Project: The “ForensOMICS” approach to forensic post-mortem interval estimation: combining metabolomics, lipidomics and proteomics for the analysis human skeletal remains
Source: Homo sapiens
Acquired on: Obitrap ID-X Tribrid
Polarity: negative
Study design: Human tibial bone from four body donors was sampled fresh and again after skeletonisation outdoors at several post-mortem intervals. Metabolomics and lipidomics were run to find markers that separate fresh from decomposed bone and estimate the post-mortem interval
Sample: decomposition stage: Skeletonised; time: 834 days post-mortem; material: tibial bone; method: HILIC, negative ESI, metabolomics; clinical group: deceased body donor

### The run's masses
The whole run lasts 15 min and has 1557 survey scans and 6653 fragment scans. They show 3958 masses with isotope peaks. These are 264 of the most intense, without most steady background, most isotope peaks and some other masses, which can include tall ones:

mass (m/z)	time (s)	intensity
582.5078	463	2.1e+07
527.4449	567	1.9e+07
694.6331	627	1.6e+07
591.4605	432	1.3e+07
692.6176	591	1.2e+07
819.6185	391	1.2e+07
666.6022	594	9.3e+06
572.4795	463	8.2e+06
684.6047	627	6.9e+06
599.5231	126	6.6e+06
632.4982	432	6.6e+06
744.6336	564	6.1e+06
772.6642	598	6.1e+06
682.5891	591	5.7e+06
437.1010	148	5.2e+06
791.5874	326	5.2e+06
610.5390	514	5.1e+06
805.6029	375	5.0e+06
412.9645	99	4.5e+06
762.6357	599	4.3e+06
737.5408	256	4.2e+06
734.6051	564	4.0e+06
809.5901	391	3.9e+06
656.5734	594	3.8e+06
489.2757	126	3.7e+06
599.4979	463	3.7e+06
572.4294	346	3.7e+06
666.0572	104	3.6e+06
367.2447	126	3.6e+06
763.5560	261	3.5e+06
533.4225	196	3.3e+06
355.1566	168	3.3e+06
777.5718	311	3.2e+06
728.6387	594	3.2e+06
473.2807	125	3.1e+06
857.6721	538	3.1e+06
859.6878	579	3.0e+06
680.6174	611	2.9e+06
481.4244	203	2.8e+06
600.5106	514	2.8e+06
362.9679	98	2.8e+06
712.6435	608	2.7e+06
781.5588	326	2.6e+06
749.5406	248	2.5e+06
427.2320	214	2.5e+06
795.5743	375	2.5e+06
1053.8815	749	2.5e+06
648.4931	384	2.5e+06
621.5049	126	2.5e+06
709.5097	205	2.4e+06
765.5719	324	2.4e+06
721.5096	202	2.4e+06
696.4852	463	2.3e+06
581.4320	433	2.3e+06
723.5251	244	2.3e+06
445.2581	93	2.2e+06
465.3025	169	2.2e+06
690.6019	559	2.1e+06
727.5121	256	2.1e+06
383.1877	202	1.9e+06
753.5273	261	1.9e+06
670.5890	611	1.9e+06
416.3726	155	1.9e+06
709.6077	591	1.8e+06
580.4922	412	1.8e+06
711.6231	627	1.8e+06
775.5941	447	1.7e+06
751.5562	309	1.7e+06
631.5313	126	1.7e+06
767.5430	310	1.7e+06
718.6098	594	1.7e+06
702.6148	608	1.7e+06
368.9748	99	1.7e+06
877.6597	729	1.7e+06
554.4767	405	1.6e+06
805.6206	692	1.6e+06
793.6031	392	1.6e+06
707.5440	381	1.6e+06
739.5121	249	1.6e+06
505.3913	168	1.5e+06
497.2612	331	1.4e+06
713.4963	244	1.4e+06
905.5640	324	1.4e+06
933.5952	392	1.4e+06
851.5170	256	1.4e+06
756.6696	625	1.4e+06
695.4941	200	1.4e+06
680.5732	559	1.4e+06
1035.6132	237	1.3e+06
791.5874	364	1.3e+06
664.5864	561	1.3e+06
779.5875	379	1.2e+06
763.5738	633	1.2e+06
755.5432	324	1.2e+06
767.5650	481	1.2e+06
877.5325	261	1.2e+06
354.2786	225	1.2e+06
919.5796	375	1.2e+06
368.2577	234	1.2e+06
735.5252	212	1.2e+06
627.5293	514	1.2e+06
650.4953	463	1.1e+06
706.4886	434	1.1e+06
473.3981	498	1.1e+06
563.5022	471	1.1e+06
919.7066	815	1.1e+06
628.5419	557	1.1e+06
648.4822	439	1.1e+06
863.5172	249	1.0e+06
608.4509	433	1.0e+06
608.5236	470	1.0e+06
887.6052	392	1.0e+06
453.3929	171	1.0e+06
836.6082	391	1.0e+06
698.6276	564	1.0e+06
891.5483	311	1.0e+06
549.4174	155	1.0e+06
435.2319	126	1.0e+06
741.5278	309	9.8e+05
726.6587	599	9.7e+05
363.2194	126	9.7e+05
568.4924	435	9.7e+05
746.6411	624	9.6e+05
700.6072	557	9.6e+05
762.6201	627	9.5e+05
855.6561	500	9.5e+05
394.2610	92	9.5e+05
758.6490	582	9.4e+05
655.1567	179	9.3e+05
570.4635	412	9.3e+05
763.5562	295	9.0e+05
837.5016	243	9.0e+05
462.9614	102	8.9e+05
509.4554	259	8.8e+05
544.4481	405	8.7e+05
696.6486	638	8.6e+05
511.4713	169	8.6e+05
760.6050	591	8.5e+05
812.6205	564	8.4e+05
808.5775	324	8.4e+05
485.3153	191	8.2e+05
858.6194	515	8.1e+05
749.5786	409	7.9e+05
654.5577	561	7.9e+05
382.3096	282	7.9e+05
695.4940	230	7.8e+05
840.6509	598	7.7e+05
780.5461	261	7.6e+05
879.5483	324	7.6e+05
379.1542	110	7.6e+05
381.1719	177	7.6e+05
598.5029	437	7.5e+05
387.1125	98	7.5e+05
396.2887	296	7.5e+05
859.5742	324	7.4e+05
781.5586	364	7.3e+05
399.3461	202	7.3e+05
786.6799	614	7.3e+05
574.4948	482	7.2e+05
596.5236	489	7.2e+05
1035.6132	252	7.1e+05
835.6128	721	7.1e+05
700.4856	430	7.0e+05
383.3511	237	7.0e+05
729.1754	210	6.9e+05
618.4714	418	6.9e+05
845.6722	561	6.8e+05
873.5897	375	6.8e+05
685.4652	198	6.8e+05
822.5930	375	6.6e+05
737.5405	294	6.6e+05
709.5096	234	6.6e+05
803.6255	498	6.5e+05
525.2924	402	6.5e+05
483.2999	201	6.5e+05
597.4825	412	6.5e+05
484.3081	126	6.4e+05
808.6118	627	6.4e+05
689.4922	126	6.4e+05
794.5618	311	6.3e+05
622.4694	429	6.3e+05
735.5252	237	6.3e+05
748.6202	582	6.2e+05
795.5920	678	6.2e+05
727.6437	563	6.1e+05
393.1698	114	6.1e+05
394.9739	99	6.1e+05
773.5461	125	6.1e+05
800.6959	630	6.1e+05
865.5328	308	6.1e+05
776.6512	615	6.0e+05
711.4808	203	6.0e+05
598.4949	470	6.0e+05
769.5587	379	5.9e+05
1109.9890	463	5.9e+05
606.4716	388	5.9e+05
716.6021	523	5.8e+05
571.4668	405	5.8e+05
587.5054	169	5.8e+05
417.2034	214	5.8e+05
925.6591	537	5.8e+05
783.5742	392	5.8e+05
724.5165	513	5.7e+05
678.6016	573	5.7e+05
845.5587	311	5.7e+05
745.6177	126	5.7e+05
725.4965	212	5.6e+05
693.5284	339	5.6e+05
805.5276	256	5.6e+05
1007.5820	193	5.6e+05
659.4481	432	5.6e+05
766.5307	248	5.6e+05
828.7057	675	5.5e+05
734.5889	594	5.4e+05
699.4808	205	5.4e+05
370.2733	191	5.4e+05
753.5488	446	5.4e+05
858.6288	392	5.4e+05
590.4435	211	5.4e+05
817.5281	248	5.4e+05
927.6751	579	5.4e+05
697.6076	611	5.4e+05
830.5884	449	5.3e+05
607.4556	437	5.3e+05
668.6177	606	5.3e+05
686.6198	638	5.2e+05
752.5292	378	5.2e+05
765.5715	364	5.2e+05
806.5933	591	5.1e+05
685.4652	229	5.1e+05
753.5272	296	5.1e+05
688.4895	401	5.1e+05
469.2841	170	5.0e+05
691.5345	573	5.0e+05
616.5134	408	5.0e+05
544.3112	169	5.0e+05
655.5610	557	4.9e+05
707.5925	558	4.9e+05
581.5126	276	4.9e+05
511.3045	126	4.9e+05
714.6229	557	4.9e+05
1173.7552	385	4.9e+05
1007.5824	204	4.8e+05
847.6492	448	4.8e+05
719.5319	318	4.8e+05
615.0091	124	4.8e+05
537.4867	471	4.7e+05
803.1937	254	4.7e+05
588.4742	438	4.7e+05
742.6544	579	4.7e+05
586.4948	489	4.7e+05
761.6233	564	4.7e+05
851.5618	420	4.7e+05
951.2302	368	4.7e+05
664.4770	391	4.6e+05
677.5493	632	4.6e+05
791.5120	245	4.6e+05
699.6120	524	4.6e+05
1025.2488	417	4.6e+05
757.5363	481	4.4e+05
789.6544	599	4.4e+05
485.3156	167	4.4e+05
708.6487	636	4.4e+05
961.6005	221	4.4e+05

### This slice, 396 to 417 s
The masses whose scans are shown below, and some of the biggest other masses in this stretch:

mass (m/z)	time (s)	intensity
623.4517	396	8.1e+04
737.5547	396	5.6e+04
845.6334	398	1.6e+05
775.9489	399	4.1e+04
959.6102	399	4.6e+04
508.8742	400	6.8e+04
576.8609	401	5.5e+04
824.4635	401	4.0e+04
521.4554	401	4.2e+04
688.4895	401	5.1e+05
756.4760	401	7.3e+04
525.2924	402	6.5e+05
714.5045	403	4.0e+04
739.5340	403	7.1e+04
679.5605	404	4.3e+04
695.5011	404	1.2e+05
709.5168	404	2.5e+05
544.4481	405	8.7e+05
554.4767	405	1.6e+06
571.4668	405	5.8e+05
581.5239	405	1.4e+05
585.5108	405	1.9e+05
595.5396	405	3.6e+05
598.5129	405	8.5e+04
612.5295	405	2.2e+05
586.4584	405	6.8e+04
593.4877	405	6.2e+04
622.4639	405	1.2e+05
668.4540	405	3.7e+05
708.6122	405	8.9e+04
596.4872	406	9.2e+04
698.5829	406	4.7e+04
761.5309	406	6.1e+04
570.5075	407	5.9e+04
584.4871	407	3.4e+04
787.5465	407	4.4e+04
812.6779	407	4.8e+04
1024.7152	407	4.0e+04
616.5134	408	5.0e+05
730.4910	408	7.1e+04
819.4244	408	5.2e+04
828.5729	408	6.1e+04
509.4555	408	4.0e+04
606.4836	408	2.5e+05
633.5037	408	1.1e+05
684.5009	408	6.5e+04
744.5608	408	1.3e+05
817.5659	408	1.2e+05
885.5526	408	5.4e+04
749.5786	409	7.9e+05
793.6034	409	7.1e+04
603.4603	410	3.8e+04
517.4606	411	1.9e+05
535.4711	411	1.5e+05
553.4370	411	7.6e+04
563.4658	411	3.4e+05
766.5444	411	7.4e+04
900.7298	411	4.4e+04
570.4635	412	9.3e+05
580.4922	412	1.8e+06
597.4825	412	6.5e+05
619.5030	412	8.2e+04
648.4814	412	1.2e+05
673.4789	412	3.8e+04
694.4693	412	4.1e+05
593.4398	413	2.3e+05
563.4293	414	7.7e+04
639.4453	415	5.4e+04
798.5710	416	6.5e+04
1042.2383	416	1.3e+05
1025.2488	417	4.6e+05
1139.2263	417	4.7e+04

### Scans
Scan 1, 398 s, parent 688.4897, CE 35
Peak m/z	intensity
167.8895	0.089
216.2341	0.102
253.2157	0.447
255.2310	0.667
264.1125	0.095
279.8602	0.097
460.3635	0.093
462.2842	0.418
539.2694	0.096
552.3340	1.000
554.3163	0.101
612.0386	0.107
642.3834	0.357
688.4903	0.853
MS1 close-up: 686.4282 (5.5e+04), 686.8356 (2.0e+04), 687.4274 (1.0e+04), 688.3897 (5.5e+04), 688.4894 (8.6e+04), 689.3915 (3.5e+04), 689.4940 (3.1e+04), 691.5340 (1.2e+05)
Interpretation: Ion formula C37H71NO8P-; adduct and structure open.

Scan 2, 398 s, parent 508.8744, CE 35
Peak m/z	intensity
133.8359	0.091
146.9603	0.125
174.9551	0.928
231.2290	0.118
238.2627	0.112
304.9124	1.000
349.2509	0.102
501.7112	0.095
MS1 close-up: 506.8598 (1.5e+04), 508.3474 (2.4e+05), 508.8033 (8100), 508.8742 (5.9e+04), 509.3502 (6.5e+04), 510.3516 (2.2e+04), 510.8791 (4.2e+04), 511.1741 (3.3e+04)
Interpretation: Likely inorganic or metal-containing ion. Confidence 0.80. The spectrum may be mixed.

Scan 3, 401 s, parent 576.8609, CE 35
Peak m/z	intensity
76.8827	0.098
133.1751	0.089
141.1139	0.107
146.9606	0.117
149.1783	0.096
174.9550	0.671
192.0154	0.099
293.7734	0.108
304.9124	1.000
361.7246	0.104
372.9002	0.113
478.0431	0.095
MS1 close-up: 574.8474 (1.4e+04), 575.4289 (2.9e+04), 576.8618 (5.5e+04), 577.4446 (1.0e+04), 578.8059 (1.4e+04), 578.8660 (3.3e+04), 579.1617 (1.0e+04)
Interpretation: Likely inorganic or metal-containing ion. Confidence 0.80.

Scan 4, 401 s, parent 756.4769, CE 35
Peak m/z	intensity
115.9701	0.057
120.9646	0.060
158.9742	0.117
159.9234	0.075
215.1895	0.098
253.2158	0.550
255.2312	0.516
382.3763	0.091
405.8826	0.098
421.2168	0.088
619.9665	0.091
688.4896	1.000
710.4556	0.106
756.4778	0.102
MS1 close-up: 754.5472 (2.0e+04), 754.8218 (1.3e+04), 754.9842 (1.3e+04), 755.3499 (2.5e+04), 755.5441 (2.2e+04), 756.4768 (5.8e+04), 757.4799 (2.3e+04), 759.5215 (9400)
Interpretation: Tentatively the lipid PE 32:1 (C37H72NO8P, [M-H+HCOONa]-). Another ion of the same compound would help confirm this. Confidence 0.62.
Peak assignments: 255.2312 C16H31O2- | 756.4778 precursor

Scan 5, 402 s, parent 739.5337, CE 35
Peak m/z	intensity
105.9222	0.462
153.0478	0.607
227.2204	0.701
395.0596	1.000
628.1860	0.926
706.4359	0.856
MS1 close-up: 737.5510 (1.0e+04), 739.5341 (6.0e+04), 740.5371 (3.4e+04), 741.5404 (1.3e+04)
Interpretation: Ion formula probably C42H75O10-. Another ion of the same compound would help confirm this. Some main peaks are unassigned, so the spectrum may be mixed.

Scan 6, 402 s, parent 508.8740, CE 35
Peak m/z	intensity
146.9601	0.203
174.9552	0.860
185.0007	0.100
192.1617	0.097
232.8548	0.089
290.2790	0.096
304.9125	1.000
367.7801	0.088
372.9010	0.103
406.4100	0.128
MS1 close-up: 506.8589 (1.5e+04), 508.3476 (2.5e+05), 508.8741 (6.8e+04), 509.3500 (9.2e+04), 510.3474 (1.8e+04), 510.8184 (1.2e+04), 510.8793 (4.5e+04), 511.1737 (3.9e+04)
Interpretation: Likely inorganic or metal-containing ion. Confidence 0.80. The spectrum may be mixed.

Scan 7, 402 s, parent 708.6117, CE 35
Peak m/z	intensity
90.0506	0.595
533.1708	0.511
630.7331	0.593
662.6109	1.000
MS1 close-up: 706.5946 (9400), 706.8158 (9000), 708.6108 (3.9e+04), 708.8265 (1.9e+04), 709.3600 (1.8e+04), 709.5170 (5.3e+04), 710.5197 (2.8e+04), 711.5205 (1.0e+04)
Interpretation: Tentatively the lipid Cer 42:2;O3 (C42H81NO4, [M+HCOO]-). Some main peaks are unassigned, so the spectrum may be mixed.

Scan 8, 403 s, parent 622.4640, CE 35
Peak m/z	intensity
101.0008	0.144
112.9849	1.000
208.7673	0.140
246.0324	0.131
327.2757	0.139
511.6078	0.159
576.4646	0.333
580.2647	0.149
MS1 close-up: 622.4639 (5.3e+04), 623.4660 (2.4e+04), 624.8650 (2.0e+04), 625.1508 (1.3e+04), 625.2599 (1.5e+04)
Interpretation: Ion formula probably C34H65NNaO7-. Another ion of the same compound would help confirm this. Confidence 0.60.
Peak assignments: 112.9849 C2H2NaO4-

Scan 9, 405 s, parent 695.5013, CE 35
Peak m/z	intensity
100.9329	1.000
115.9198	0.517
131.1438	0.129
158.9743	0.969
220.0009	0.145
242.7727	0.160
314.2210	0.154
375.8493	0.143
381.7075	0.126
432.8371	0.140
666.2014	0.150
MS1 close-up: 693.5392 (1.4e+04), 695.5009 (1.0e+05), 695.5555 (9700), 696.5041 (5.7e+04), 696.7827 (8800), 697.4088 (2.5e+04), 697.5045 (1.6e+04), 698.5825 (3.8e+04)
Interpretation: Likely inorganic or metal-containing ion. Confidence 0.80.

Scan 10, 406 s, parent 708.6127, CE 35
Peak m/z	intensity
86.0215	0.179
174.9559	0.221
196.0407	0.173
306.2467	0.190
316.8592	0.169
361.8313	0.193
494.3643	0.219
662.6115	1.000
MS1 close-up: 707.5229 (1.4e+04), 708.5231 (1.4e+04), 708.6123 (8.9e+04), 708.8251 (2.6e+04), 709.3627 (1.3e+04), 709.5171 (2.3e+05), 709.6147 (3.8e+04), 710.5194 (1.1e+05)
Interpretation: Tentatively the lipid Cer 42:2;O3 (C42H81NO4, [M+HCOO]-). Confidence 0.55.
Peak assignments: 662.6115 C42H80NO4- loss of CH2O2

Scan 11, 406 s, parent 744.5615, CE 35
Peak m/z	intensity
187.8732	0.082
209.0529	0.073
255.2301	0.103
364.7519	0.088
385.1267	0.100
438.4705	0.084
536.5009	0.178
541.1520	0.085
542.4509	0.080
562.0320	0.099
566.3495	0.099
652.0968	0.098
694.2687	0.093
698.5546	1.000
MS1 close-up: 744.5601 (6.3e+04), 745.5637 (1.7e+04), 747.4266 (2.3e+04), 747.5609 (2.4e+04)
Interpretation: Ion formula C41H78NO10-; adduct and structure open. Confidence 0.97. Class: Sphingolipids. This scan alone may not settle the call.
Peak assignments: 255.2301 C16H31O2- | 438.4705 C29H60NO- | 536.5009 C34H66NO3- | 698.5546 C40H76NO8- loss of CH2O2

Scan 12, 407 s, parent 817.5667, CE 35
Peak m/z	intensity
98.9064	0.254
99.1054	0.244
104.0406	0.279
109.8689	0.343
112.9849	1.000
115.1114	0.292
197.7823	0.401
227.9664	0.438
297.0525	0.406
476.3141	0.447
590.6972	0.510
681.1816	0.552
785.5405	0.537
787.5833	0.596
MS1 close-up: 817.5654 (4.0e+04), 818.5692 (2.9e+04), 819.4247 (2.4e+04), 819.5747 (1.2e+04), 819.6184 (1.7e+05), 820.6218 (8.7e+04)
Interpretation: Ion formula probably C41H83N2NaO10P-. Another ion of the same compound would help confirm this. Confidence 0.74.
Peak assignments: 112.9849 C2H2NaO4- | 115.1114 C7H15O- | 785.5405 C40H79N2NaO9P- loss of CH4O

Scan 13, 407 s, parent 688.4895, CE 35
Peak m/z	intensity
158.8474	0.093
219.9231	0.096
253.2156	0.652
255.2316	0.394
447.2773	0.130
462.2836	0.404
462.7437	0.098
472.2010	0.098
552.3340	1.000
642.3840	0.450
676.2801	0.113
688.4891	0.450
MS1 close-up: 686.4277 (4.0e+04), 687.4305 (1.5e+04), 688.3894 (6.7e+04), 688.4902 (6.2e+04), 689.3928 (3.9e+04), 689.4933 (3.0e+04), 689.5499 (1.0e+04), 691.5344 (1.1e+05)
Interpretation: Elutes with scan 4, and together they fit one molecule, C37H72NO8P, as [M-H+HCOONa]- there and [M-H]- here. So this ion is probably C37H71NO8P-.

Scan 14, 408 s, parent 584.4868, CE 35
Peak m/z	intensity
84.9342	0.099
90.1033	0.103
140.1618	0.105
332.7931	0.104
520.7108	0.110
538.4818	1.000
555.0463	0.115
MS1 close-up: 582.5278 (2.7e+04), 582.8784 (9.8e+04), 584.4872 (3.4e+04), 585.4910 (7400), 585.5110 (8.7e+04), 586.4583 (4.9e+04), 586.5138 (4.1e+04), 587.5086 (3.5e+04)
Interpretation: Ion formula probably C34H66NO6-. Confidence 0.52.
Peak assignments: 538.4818 C33H64NO4- loss of CH2O2

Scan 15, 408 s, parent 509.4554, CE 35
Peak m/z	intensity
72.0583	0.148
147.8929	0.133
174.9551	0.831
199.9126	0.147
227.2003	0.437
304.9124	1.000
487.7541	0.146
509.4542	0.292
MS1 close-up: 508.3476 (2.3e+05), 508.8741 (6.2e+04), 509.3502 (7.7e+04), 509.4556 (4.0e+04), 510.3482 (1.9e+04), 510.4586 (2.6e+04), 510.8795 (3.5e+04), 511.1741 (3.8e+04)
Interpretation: Ion formula C32H61O4-; adduct and structure open. Some main peaks are unassigned, so the spectrum may be mixed. The spectrum may be mixed.

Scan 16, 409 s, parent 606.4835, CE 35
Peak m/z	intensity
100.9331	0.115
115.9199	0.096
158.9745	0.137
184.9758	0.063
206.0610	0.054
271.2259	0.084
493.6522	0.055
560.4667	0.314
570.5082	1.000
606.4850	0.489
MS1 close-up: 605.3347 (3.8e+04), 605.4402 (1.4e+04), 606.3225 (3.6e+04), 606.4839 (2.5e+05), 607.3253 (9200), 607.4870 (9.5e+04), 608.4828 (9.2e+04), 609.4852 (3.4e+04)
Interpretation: Ion C34H69ClNO5-, likely [M+Cl]- of C34H69NO5; structure open. Confidence 0.92.
Peak assignments: 271.2259 C16H31O3- | 570.5082 C34H68NO5- loss of HCl | 606.4850 precursor

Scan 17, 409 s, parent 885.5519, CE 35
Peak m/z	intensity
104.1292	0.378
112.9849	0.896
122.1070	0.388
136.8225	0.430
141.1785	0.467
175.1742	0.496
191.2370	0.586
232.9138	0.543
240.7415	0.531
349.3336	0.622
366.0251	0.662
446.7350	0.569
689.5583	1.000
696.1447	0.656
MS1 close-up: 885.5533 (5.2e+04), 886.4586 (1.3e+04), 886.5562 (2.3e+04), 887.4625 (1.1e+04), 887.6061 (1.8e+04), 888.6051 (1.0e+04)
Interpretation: Ion formula probably C47H82O13P-. This scan alone may not settle the call. Some main peaks are unassigned, so the spectrum may be mixed.

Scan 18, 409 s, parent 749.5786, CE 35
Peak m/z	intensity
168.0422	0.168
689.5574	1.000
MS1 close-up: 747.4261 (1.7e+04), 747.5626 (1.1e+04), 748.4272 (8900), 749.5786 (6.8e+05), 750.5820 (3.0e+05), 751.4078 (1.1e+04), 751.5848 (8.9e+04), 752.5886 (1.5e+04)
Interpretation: Probably SM 34:0;O2, C39H81N2O6P, as [M+HCOO]-. Confidence 0.74.
Peak assignments: 168.0422 C4H11NO4P- | 689.5574 C38H78N2O6P- loss of C2H4O2

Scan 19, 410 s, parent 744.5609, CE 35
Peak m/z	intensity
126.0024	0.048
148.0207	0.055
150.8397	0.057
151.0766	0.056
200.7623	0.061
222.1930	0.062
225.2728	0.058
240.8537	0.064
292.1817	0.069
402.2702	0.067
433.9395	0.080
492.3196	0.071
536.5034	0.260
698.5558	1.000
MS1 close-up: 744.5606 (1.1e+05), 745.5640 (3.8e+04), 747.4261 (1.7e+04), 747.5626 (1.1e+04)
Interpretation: Ion formula C41H78NO10-; adduct and structure open. Confidence 0.97. Class: Sphingolipids. This scan alone may not settle the call.
Peak assignments: 126.0024 CH4NO6- | 151.0766 C9H11O2- | 492.3196 C24H46NO9- | 536.5034 C34H66NO3- | 698.5558 C40H76NO8- loss of CH2O2

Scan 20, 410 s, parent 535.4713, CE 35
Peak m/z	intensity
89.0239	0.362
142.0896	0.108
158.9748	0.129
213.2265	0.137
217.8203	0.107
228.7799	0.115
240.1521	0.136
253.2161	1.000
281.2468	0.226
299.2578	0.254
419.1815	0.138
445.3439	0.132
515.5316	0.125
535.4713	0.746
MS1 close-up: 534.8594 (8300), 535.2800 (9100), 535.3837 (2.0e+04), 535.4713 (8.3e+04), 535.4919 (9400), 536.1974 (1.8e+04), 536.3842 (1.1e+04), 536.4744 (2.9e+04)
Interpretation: Ion formula probably C34H63O4-. This scan alone may not settle the call. Confidence 0.73.
Peak assignments: 89.0239 C3H5O3- | 253.2161 C16H29O2- | 281.2468 C18H33O2- | 299.2578 C18H35O3- | 535.4713 precursor

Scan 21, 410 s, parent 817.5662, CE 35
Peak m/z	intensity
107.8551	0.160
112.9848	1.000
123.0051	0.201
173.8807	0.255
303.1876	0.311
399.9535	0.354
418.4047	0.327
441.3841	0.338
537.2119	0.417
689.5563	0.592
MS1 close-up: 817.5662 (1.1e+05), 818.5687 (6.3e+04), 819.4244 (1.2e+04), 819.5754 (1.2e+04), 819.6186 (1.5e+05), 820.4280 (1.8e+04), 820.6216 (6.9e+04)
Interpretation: Elutes with scan 18, and together they fit one molecule, C39H81N2O6P, as [M+HCOO]- there and [M+HCOO+HCOONa]- here. The ion is then C41H83N2NaO10P-.
Peak assignments: 112.9848 C2H2NaO4-

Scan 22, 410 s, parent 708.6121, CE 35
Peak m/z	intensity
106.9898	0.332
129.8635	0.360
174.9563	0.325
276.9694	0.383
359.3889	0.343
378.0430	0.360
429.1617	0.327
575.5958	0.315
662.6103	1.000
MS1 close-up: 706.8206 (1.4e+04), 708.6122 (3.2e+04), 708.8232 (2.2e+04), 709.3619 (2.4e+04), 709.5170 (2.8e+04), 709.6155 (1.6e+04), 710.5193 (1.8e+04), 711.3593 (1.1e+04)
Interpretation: Tentatively the lipid Cer 42:2;O3 (C42H81NO4, [M+HCOO]-). Some main peaks are unassigned, so the spectrum may be mixed.

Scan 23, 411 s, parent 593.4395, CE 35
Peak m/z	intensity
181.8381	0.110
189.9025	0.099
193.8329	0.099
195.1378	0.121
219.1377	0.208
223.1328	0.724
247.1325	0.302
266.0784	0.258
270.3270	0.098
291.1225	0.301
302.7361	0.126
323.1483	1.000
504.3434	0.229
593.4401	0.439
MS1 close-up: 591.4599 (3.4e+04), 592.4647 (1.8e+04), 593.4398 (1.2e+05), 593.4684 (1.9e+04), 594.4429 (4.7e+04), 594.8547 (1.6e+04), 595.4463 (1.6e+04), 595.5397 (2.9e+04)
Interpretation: Ion C35H61O7-, likely [M-H]- of C35H62O7; structure open. Confidence 0.72.
Peak assignments: 195.1378 C12H19O2- | 219.1377 C14H19O2- | 223.1328 C13H19O3- | 247.1325 C15H19O3- | 291.1225 C16H19O5- | 323.1483 C17H23O6- | 593.4401 precursor

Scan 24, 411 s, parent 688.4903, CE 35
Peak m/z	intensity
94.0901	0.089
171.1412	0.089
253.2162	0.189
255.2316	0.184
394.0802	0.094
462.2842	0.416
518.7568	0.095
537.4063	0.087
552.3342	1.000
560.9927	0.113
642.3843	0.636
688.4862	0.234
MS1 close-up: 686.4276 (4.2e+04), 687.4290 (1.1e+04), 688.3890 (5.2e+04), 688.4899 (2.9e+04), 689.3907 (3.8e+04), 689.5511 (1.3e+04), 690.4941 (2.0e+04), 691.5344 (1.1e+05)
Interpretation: Appears at about the same time as scan 4, and the two masses fit one molecule, C37H72NO8P, as [M-H+HCOONa]- there and [M-H]- here. The ion is then C37H71NO8P-.

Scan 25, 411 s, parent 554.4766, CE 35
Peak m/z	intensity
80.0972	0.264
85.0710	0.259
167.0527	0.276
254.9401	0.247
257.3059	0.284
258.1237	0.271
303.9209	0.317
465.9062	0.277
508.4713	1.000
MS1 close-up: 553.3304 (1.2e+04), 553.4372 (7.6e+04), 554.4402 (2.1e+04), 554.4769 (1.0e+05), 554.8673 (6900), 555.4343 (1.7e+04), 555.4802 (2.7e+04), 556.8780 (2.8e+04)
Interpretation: Ion formula probably C33H64NO5-. Some main peaks are unassigned, so the spectrum may be mixed.

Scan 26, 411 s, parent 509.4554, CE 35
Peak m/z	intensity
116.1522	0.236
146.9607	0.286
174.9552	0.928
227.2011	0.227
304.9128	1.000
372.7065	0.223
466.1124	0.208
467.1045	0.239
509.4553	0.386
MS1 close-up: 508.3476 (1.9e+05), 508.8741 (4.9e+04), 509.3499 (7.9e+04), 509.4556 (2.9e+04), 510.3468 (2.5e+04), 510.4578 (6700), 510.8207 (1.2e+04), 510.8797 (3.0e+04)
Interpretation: Ion formula C32H61O4-; adduct and structure open. This scan alone may not settle the call. Some main peaks are unassigned, so the spectrum may be mixed. The spectrum may be mixed.

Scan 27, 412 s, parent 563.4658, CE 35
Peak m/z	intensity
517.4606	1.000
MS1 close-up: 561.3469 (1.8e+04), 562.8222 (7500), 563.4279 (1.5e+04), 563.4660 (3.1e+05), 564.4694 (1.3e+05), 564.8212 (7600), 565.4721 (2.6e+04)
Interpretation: Ion formula probably C35H63O5-. Confidence 0.56.
Peak assignments: 517.4606 C34H61O3- loss of CH2O2

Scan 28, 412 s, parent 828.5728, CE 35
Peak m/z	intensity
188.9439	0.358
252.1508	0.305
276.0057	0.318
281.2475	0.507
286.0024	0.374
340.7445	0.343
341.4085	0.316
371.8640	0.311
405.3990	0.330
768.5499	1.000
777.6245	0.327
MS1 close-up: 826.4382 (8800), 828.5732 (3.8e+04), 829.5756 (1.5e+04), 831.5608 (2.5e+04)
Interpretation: Tentatively the lipid PE 38:3 (C43H80NO8P, [M+CH3COO]-). Confidence 0.69.
Peak assignments: 276.0057 C12H7NO5P- | 281.2475 C18H33O2- | 768.5499 C43H79NO8P- loss of C2H4O2

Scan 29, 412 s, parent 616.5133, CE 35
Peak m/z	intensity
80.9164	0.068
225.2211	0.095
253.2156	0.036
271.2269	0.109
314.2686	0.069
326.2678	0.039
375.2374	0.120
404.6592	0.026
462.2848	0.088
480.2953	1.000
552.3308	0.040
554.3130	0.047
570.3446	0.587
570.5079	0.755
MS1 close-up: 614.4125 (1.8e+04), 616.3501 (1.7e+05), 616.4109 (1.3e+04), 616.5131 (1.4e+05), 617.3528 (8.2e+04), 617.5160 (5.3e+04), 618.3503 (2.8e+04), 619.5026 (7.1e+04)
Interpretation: Appears at about the same time as scan 16, and together they fit one molecule, C34H69NO5, as [M+Cl]- there and [M+HCOO]- here. That would make the ion C35H70NO7-.

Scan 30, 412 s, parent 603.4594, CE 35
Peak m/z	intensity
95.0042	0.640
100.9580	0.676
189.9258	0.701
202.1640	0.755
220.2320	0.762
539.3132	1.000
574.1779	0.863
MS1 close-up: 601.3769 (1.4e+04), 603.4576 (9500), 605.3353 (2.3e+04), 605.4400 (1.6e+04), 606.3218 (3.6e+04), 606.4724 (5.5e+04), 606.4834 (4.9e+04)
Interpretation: Ion formula C35H64NaO6-; adduct and structure open. Another ion of the same compound would help confirm this. Some main peaks are unassigned, so the spectrum may be mixed.

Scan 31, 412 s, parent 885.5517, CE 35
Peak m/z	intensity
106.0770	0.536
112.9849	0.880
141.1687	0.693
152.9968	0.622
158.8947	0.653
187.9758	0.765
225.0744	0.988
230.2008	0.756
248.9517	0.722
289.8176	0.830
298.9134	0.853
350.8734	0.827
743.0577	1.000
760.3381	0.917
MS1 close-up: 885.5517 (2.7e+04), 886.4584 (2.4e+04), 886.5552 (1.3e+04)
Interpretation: Ion formula probably C47H82O13P-. This scan alone may not settle the call. Some main peaks are unassigned, so the spectrum may be mixed.

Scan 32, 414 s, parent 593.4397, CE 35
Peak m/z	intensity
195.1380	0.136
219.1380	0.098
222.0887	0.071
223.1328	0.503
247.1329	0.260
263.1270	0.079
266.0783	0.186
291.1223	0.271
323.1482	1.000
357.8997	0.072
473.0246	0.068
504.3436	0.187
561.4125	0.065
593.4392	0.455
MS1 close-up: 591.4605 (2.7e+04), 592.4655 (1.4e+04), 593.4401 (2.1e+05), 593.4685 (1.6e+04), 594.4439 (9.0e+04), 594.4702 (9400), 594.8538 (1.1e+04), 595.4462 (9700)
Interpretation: Ion C35H61O7-, likely [M-H]- of C35H62O7; structure open. Confidence 0.72.
Peak assignments: 195.1380 C12H19O2- | 219.1380 C14H19O2- | 223.1328 C13H19O3- | 247.1329 C15H19O3- | 263.1270 C15H19O4- | 291.1223 C16H19O5- | 323.1482 C17H23O6- | 561.4125 C34H57O6- loss of CH4O | 593.4392 precursor

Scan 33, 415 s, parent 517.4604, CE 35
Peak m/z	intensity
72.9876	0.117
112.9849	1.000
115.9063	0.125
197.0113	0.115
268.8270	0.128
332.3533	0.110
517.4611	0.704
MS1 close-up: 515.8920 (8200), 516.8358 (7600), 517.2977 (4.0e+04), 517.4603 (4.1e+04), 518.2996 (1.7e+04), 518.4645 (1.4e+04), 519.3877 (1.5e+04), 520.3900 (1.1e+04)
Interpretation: Comes out with scan 27, and the two masses fit one molecule, C34H62O3, as [M+HCOO]- there and [M-H]- here. The ion is then C34H61O3-.

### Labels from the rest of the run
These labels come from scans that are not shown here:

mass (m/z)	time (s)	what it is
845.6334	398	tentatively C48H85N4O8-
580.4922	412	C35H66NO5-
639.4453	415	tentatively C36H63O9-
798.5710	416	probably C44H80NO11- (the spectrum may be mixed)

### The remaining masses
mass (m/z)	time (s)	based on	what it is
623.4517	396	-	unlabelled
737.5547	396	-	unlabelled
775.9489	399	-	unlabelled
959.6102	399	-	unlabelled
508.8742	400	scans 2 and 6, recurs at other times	probably an inorganic or metal-containing ion (perhaps background, or a peak's tail)
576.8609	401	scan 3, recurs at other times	probably an inorganic or metal-containing ion (perhaps background, or a peak's tail)
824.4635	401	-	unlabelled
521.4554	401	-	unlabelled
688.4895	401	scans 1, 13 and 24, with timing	probably [M-H]- of the molecule that gives 756.4760 (tentatively PE 32:1)
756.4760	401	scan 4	tentatively PE 32:1, C37H72NO8P [M-H+HCOONa]-
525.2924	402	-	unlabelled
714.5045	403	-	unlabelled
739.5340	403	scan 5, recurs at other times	tentatively C42H75O10- (the spectrum may be mixed) (perhaps background, or a peak's tail)
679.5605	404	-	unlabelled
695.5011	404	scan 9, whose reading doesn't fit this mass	unlabelled
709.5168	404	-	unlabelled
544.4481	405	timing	probably [M+Cl]- of the molecule that gives 554.4767 (tentatively C32H63NO3)
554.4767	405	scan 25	tentatively C33H64NO5- (the spectrum may be mixed), which with 544.4481, 571.4668 and 622.4639 fits [M+HCOO]- of C32H63NO3
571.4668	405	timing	probably [M+NO3]- of the molecule that gives 554.4767 (tentatively C32H63NO3)
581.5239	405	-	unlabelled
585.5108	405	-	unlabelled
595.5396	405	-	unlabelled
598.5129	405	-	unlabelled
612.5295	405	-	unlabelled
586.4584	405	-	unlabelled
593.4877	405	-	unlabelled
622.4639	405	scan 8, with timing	probably [M+HCOO+HCOONa]- of the molecule that gives 554.4767 (tentatively C32H63NO3)
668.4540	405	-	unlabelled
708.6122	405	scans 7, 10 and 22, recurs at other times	tentatively Cer 42:2;O3, C42H81NO4 [M+HCOO]- (the spectrum may be mixed) (perhaps background, or a peak's tail)
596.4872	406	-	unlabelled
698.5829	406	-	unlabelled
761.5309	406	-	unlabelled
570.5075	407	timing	probably [M-H]- of the molecule that gives 606.4836 (C34H69NO5)
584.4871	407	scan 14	tentatively C34H66NO6-
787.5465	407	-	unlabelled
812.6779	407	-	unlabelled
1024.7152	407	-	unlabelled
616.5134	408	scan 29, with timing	probably [M+HCOO]- of the molecule that gives 606.4836 (C34H69NO5)
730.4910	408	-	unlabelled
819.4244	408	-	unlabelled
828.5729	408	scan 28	tentatively PE 38:3, C43H80NO8P [M+CH3COO]-
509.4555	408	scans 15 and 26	probably C32H61O4- (the spectrum may be mixed)
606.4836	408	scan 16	probably C34H69NO5 [M+Cl]-
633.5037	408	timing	probably [M+NO3]- of the molecule that gives 606.4836 (C34H69NO5)
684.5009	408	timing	probably [M+CF3COO]- of the molecule that gives 606.4836 (C34H69NO5)
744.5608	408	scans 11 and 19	probably C41H78NO10-
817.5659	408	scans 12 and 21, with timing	probably [M+HCOO+HCOONa]- of the molecule that gives 749.5786 (likely SM 34:0;O2)
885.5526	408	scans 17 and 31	tentatively C47H82O13P- (the spectrum may be mixed)
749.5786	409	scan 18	likely SM 34:0;O2, C39H81N2O6P [M+HCOO]-
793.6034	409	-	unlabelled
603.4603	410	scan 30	probably C35H64NaO6- (the spectrum may be mixed)
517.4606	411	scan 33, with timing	probably [M-H]- of the molecule that gives 563.4658 (tentatively C34H62O3)
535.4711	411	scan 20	tentatively C34H63O4-
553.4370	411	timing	probably [M+Cl]- of the molecule that gives 563.4658 (tentatively C34H62O3)
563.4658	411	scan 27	tentatively C35H63O5-, which with 517.4606 and 553.4370 fits [M+HCOO]- of C34H62O3
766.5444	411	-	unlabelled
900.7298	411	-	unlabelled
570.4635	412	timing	probably [M+Cl]- of the molecule that gives 580.4922 (C34H65NO3)
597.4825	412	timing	probably [M+NO3]- of the molecule that gives 580.4922 (C34H65NO3)
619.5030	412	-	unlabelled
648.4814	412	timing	probably [M+HCOO+HCOONa]- of the molecule that gives 580.4922 (C34H65NO3)
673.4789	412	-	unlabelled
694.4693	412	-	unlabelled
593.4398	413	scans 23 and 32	probably C35H62O7 [M-H]-
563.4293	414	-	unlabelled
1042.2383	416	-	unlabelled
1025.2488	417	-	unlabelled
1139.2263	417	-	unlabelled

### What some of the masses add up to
- At 401 s, 2 masses probably come from one molecule, tentatively PE 32:1 (C37H72NO8P): 756.4760 [M-H+HCOONa]- and 688.4895 [M-H]-.
- At 405 s, 4 masses probably come from one molecule, C32H63NO3: 554.4767 [M+HCOO]-, 544.4481 [M+Cl]-, 571.4668 [M+NO3]- and 622.4639 [M+HCOO+HCOONa]-.
- At 408 s, 5 masses probably come from one molecule, C34H69NO5: 606.4836 [M+Cl]-, 570.5075 [M-H]-, 616.5134 [M+HCOO]-, 633.5037 [M+NO3]- and 684.5009 [M+CF3COO]-.
- At 409 s, 2 masses probably come from one molecule, likely SM 34:0;O2 (C39H81N2O6P): 749.5786 [M+HCOO]- and 817.5659 [M+HCOO+HCOONa]-.
- At 411 s, 3 masses probably come from one molecule, C34H62O3: 563.4658 [M+HCOO]-, 517.4606 [M-H]- and 553.4370 [M+Cl]-.
- At 412 s, 4 masses probably come from one molecule, C34H65NO3: 580.4922 [M+HCOO]-, 570.4635 [M+Cl]-, 597.4825 [M+NO3]- and 648.4814 [M+HCOO+HCOONa]-.